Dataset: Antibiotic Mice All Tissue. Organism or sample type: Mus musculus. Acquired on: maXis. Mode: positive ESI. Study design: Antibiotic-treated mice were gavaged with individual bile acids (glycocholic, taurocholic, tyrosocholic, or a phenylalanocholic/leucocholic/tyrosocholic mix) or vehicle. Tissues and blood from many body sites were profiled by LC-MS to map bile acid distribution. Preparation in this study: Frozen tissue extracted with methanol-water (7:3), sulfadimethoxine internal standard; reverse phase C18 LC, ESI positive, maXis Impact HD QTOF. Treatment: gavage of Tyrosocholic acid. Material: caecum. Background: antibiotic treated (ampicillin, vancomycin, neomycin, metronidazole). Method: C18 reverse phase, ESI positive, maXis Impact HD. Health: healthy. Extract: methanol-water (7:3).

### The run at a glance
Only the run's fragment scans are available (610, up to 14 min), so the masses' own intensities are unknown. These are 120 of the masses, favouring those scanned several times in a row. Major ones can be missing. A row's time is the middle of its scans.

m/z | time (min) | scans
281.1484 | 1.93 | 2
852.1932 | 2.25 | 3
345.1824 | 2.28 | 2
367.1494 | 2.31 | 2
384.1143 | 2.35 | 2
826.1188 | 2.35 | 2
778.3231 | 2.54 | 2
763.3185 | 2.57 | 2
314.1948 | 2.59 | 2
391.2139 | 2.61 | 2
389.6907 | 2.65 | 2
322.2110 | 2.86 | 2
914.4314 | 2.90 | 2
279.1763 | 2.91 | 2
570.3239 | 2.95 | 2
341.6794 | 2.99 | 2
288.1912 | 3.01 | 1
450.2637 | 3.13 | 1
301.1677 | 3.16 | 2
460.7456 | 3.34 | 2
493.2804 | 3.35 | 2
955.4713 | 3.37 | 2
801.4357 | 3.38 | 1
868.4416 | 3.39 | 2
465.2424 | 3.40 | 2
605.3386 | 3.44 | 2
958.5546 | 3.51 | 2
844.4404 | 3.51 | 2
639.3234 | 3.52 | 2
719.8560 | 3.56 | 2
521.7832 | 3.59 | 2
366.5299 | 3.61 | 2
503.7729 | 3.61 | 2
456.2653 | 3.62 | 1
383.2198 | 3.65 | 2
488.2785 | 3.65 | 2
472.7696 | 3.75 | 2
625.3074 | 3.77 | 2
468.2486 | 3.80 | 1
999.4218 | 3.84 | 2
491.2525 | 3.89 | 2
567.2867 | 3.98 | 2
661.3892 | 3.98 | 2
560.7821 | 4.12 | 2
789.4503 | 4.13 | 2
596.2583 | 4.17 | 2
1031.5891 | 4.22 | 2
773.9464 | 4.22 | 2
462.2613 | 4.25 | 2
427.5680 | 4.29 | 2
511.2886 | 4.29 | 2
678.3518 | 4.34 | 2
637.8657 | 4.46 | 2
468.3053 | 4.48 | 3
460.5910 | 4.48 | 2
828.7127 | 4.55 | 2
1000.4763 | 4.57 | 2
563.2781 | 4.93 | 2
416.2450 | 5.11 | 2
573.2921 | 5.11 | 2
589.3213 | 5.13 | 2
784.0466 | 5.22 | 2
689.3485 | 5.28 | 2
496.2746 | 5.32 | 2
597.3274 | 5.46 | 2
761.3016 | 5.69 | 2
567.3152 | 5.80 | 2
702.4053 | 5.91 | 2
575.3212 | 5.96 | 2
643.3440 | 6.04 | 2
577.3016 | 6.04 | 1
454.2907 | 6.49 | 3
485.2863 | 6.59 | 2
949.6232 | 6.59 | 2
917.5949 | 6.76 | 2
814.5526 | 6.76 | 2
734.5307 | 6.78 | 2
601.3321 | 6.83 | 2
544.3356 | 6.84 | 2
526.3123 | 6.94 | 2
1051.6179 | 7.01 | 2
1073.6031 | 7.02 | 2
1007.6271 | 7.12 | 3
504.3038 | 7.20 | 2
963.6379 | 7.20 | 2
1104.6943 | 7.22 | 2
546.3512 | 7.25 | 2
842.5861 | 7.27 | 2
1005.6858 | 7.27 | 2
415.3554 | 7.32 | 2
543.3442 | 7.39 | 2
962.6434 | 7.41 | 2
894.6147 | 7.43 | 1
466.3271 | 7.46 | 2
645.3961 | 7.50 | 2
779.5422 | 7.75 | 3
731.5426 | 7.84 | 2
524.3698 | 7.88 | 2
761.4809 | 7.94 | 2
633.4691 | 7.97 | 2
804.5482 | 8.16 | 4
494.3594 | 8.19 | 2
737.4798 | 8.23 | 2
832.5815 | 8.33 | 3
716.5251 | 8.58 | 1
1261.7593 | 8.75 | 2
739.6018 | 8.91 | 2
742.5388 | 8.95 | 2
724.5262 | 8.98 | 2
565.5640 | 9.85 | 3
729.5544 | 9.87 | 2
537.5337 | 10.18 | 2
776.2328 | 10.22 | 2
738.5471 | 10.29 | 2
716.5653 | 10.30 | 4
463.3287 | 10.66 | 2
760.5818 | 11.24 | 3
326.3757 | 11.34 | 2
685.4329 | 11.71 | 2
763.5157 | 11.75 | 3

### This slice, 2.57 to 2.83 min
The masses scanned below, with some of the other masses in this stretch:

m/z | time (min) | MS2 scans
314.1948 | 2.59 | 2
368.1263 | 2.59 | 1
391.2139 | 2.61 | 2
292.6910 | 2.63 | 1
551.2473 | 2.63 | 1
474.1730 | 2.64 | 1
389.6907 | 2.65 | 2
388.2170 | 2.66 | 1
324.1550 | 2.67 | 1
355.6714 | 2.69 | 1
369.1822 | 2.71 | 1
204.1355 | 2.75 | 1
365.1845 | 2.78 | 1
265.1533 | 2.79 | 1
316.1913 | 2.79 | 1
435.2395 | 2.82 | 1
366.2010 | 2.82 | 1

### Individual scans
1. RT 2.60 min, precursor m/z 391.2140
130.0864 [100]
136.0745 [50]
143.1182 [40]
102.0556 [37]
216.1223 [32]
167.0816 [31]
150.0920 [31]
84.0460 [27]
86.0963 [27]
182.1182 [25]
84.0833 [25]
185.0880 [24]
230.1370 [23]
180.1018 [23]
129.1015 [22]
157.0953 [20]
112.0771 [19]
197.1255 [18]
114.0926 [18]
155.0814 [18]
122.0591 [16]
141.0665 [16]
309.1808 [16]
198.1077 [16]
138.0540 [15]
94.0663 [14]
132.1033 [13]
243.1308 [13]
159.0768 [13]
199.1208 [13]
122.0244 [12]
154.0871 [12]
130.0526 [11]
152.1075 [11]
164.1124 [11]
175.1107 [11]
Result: Fragments with one fitting formula: 152.1075 C9H14NO+, 143.1182 C7H15N2O+, 130.0864 C6H12NO2+, 102.0556 C4H8NO2+, 86.0963 C5H12N+. Possible markers: 86.0963 (leucine or isoleucine immonium).

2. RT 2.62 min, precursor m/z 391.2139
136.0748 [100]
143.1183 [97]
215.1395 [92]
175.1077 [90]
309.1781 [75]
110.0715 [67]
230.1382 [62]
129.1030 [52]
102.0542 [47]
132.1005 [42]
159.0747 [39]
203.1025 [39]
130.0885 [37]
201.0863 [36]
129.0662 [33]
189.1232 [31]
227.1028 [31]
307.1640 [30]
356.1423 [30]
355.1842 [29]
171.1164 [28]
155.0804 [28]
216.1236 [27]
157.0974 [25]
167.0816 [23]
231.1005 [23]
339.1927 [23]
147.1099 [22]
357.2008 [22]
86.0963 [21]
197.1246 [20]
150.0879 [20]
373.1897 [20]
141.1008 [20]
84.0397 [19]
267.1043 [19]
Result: Fragments with one fitting formula: 171.1164 C13H15+, 143.1183 C7H15N2O+, 102.0542 C4H8NO2+, 86.0963 C5H12N+. Possible markers: 86.0963 (leucine or isoleucine immonium).

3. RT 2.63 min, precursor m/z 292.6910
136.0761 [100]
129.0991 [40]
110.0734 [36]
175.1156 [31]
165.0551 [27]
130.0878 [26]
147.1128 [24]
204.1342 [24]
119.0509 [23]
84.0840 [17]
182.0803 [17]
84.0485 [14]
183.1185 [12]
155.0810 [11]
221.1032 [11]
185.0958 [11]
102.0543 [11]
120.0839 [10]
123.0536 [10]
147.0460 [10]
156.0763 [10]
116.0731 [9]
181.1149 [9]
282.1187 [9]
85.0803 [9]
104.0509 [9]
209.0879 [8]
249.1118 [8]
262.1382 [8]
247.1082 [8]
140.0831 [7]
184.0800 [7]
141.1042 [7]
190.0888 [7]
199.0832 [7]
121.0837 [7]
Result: Not annotated.

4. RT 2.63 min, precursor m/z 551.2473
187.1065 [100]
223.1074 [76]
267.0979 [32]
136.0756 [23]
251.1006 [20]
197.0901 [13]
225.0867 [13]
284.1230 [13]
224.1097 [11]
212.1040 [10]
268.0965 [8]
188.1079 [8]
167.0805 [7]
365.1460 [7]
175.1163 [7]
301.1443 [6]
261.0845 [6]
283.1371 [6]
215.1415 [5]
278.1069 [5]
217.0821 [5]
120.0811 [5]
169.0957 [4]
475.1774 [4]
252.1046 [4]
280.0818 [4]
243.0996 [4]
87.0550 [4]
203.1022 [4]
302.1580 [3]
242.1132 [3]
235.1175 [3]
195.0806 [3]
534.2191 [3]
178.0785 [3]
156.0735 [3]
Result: C24H35N6O9+; most likely C24H34N6O9 as [M+H]+. No structure assigned. (p = 0.95). Class: Polypeptides.
Candidates for C24H34N6O9 [M+H]+, with the chance of each: CC(NC(=O)C1CCCN1C(=O)C(CC(N)=O)NC(=O)C(Cc1ccc(O)cc1)NC(=O)C(N)CO)C(=O)O (in silico) 22% | none of these 78%
Peak formulas, by exact mass: 136.0756 C8H10NO+ | 167.0805 C8H11N2O2+ | 187.1065 C8H15N2O3+ | 223.1074 C11H15N2O3+ | 268.0965 C16H14NO3+ | 283.1371 C11H23O8+ | 284.1230 C12H18N3O5+

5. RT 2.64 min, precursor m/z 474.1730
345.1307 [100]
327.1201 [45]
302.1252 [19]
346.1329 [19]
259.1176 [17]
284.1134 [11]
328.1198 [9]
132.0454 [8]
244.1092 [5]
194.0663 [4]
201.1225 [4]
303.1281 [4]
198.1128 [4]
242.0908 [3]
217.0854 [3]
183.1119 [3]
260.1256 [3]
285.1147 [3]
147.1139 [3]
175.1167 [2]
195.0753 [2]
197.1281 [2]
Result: Likely Folinic acid, Nc1nc(=O)c2c([nH]1)NCC(CNc1ccc(C(=O)NC(CCC(=O)O)C(=O)O)cc1)N2C=O (C20H23N7O7, [M+H]+). (p = 0.74). Class: Carboxylic acids and derivatives.
Candidates for C20H23N7O7 [M+H]+, with the chance of each: Folinic acid, Nc1nc(=O)c2c([nH]1)NCC(CNc1ccc(C(=O)NC(CCC(=O)O)C(=O)O)cc1)N2C=O 74% | CN1C(=O)c2nc(N)nc(=O)n2CC1CNc1ccc(C(=O)NC(CCC(=O)O)C(=O)O)cc1 5% | 10-Formyltetrahydrofolate, Nc1nc2c(c(=O)[nH]1)NC(CN(C=O)c1ccc(C(=O)NC(CCC(=O)O)C(=O)O)cc1)CN2 3% | none of these 18%
Peak formulas, by exact mass: 328.1198 C19H14N5O+ | 345.1307 C15H17N6O4+

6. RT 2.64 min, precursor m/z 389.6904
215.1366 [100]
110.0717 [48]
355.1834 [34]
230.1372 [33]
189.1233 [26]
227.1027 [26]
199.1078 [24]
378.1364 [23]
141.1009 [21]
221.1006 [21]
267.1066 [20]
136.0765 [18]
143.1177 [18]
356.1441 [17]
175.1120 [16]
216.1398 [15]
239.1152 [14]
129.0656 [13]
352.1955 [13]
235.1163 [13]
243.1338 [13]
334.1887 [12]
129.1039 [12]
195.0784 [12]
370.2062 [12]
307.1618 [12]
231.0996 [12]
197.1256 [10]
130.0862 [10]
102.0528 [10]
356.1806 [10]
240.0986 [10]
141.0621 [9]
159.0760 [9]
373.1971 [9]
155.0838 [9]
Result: Fragments with one fitting formula: 159.0760 C6H11N2O3+, 130.0862 C6H12NO2+, 129.0656 C5H9N2O2+.

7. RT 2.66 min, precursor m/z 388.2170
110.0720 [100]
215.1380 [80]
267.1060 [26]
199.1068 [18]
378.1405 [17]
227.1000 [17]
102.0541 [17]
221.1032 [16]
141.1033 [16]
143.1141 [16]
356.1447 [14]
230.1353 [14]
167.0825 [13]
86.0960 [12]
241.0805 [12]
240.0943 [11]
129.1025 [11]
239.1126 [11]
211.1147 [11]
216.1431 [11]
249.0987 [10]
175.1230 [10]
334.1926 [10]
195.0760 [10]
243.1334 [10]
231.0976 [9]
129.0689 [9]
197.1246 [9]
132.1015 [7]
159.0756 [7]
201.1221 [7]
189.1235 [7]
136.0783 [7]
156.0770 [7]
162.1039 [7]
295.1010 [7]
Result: Fragments with one fitting formula: 159.0756 C6H11N2O3+, 129.1025 C6H13N2O+, 129.0689 C10H9+, 102.0541 C4H8NO2+, 86.0960 C5H12N+.

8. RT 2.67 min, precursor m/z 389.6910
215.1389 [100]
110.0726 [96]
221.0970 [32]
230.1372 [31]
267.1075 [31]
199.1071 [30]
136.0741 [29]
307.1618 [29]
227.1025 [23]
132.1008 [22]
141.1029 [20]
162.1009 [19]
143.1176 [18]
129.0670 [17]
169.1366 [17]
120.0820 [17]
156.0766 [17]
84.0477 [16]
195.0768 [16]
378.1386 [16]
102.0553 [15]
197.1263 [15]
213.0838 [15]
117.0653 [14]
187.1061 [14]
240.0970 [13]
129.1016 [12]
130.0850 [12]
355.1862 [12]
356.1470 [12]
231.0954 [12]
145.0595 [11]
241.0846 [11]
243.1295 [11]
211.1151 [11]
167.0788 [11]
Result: Fragments with one fitting formula: 145.0595 C5H9N2O3+, 141.1029 C7H13N2O+, 117.0653 C4H9N2O2+, 102.0553 C4H8NO2+.

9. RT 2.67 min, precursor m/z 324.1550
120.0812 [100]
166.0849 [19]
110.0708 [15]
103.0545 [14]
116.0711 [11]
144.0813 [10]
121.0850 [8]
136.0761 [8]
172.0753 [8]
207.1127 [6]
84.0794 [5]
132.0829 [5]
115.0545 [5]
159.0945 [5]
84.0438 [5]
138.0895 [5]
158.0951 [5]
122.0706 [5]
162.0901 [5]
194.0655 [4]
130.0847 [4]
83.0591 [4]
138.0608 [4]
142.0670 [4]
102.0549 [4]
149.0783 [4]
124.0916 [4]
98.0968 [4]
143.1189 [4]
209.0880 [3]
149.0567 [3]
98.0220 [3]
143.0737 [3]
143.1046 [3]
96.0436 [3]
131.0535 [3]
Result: C15H22N3O5+; most likely C15H21N3O5 as [M+H]+. No structure assigned. (p = 0.88).
Peak formulas, by exact mass: 84.0438 C4H6NO+ | 103.0545 C8H7+ | 110.0708 C5H8N3+ | 115.0545 C9H7+ | 116.0711 C5H10NO2+ | 122.0706 C6H8N3+ | 136.0761 C8H10NO+ | 144.0813 C10H10N+ | 158.0951 C11H12N+ | 162.0901 C10H12NO+ | 166.0849 C9H12NO2+ | 172.0753 C11H10NO+ | 207.1127 C11H15N2O2+

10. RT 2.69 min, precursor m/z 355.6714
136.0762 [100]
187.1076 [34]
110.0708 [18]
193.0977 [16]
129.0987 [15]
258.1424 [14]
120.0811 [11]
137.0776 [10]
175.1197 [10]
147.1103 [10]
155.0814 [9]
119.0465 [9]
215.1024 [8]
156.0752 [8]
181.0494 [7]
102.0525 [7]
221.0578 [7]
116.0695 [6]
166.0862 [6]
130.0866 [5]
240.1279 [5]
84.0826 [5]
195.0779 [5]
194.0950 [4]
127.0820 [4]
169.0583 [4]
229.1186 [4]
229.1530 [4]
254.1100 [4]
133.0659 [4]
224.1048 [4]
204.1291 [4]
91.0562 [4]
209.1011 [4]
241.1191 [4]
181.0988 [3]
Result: Fragments with one fitting formula: 136.0762 C8H10NO+, 130.0866 C6H12NO2+, 116.0695 C5H10NO2+, 110.0708 C5H8N3+. Possible markers: 136.0762 (tyrosine immonium), 110.0708 (histidine immonium).

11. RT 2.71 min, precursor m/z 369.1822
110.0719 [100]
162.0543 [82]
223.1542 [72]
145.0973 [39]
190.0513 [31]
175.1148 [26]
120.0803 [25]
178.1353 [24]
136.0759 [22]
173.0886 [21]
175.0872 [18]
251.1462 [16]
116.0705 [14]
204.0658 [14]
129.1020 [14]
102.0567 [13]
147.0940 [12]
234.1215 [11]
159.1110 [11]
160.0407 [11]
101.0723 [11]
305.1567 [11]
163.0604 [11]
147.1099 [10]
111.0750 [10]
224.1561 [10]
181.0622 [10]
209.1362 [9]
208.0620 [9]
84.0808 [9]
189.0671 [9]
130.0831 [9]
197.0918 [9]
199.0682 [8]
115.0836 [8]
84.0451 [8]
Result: Fragments with one fitting formula: 136.0759 C8H10NO+, 116.0705 C5H10NO2+, 84.0808 C5H10N+, 84.0451 C4H6NO+. Possible markers: 136.0759 (tyrosine immonium).

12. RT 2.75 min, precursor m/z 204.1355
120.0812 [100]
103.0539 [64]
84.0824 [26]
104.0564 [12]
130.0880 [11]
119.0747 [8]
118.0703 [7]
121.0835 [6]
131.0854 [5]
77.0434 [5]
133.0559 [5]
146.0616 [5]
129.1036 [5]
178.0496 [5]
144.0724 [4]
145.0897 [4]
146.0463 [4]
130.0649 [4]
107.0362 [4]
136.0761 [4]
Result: No annotation.

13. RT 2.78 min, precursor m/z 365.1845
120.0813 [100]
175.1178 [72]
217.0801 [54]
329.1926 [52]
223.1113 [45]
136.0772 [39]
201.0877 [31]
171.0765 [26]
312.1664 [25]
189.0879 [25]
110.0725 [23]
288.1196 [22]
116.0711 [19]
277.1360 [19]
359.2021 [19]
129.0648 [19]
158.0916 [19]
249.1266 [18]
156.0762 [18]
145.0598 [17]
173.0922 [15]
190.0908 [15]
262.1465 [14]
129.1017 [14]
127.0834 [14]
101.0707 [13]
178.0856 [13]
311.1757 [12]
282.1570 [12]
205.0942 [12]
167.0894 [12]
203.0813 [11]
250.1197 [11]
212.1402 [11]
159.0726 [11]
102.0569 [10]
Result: Fragments with one fitting formula: 158.0916 C6H12N3O2+, 156.0762 C6H10N3O2+, 145.0598 C5H9N2O3+, 129.0648 C5H9N2O2+, 116.0711 C5H10NO2+, 101.0707 C4H9N2O+.

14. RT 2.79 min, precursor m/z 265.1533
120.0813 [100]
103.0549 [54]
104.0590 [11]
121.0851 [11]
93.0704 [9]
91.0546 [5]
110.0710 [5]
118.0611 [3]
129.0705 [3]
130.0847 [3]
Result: Tentatively Phenylalanylvaline, CC(C)C(NC(=O)C(N)Cc1ccccc1)C(=O)O or a related isomer (C14H20N2O3, [M+H]+). (p = 0.64). Class: Carboxylic acids and derivatives.
Peak formulas, by exact mass: 91.0546 C7H7+ | 93.0704 C7H9+ | 103.0549 C8H7+

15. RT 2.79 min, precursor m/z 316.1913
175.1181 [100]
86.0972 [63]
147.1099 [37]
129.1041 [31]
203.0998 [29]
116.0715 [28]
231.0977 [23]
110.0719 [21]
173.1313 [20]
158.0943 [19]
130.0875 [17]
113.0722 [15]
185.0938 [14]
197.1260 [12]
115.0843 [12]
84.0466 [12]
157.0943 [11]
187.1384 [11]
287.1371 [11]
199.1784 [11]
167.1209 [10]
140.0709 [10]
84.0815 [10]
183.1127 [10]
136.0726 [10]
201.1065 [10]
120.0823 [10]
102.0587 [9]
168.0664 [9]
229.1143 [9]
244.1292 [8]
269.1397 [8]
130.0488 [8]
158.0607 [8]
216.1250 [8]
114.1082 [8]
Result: Fragments with one fitting formula: 173.1313 C13H17+, 140.0709 C7H10NO2+, 130.0488 C5H8NO3+, 86.0972 C5H12N+, 84.0815 C5H10N+. Possible markers: 86.0972 (leucine or isoleucine immonium).

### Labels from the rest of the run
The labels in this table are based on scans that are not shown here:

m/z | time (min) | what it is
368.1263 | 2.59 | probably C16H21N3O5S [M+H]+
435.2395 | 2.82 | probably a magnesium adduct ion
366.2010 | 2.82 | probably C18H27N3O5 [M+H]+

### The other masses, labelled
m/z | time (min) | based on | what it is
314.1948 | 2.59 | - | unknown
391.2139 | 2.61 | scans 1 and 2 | unknown
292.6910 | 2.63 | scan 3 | unknown
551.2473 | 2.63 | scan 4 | probably C24H34N6O9 [M+H]+
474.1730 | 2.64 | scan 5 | likely Folinic acid, C20H23N7O7 [M+H]+
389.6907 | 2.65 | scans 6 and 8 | unknown
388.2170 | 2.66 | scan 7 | unknown
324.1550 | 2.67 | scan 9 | probably C15H21N3O5 [M+H]+
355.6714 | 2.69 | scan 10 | unknown
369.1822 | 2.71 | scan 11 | unknown
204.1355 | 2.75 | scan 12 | unknown
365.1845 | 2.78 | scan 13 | unknown
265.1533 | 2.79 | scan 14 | tentatively Phenylalanylvaline or an isomer, C14H20N2O3 [M+H]+
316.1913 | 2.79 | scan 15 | unknown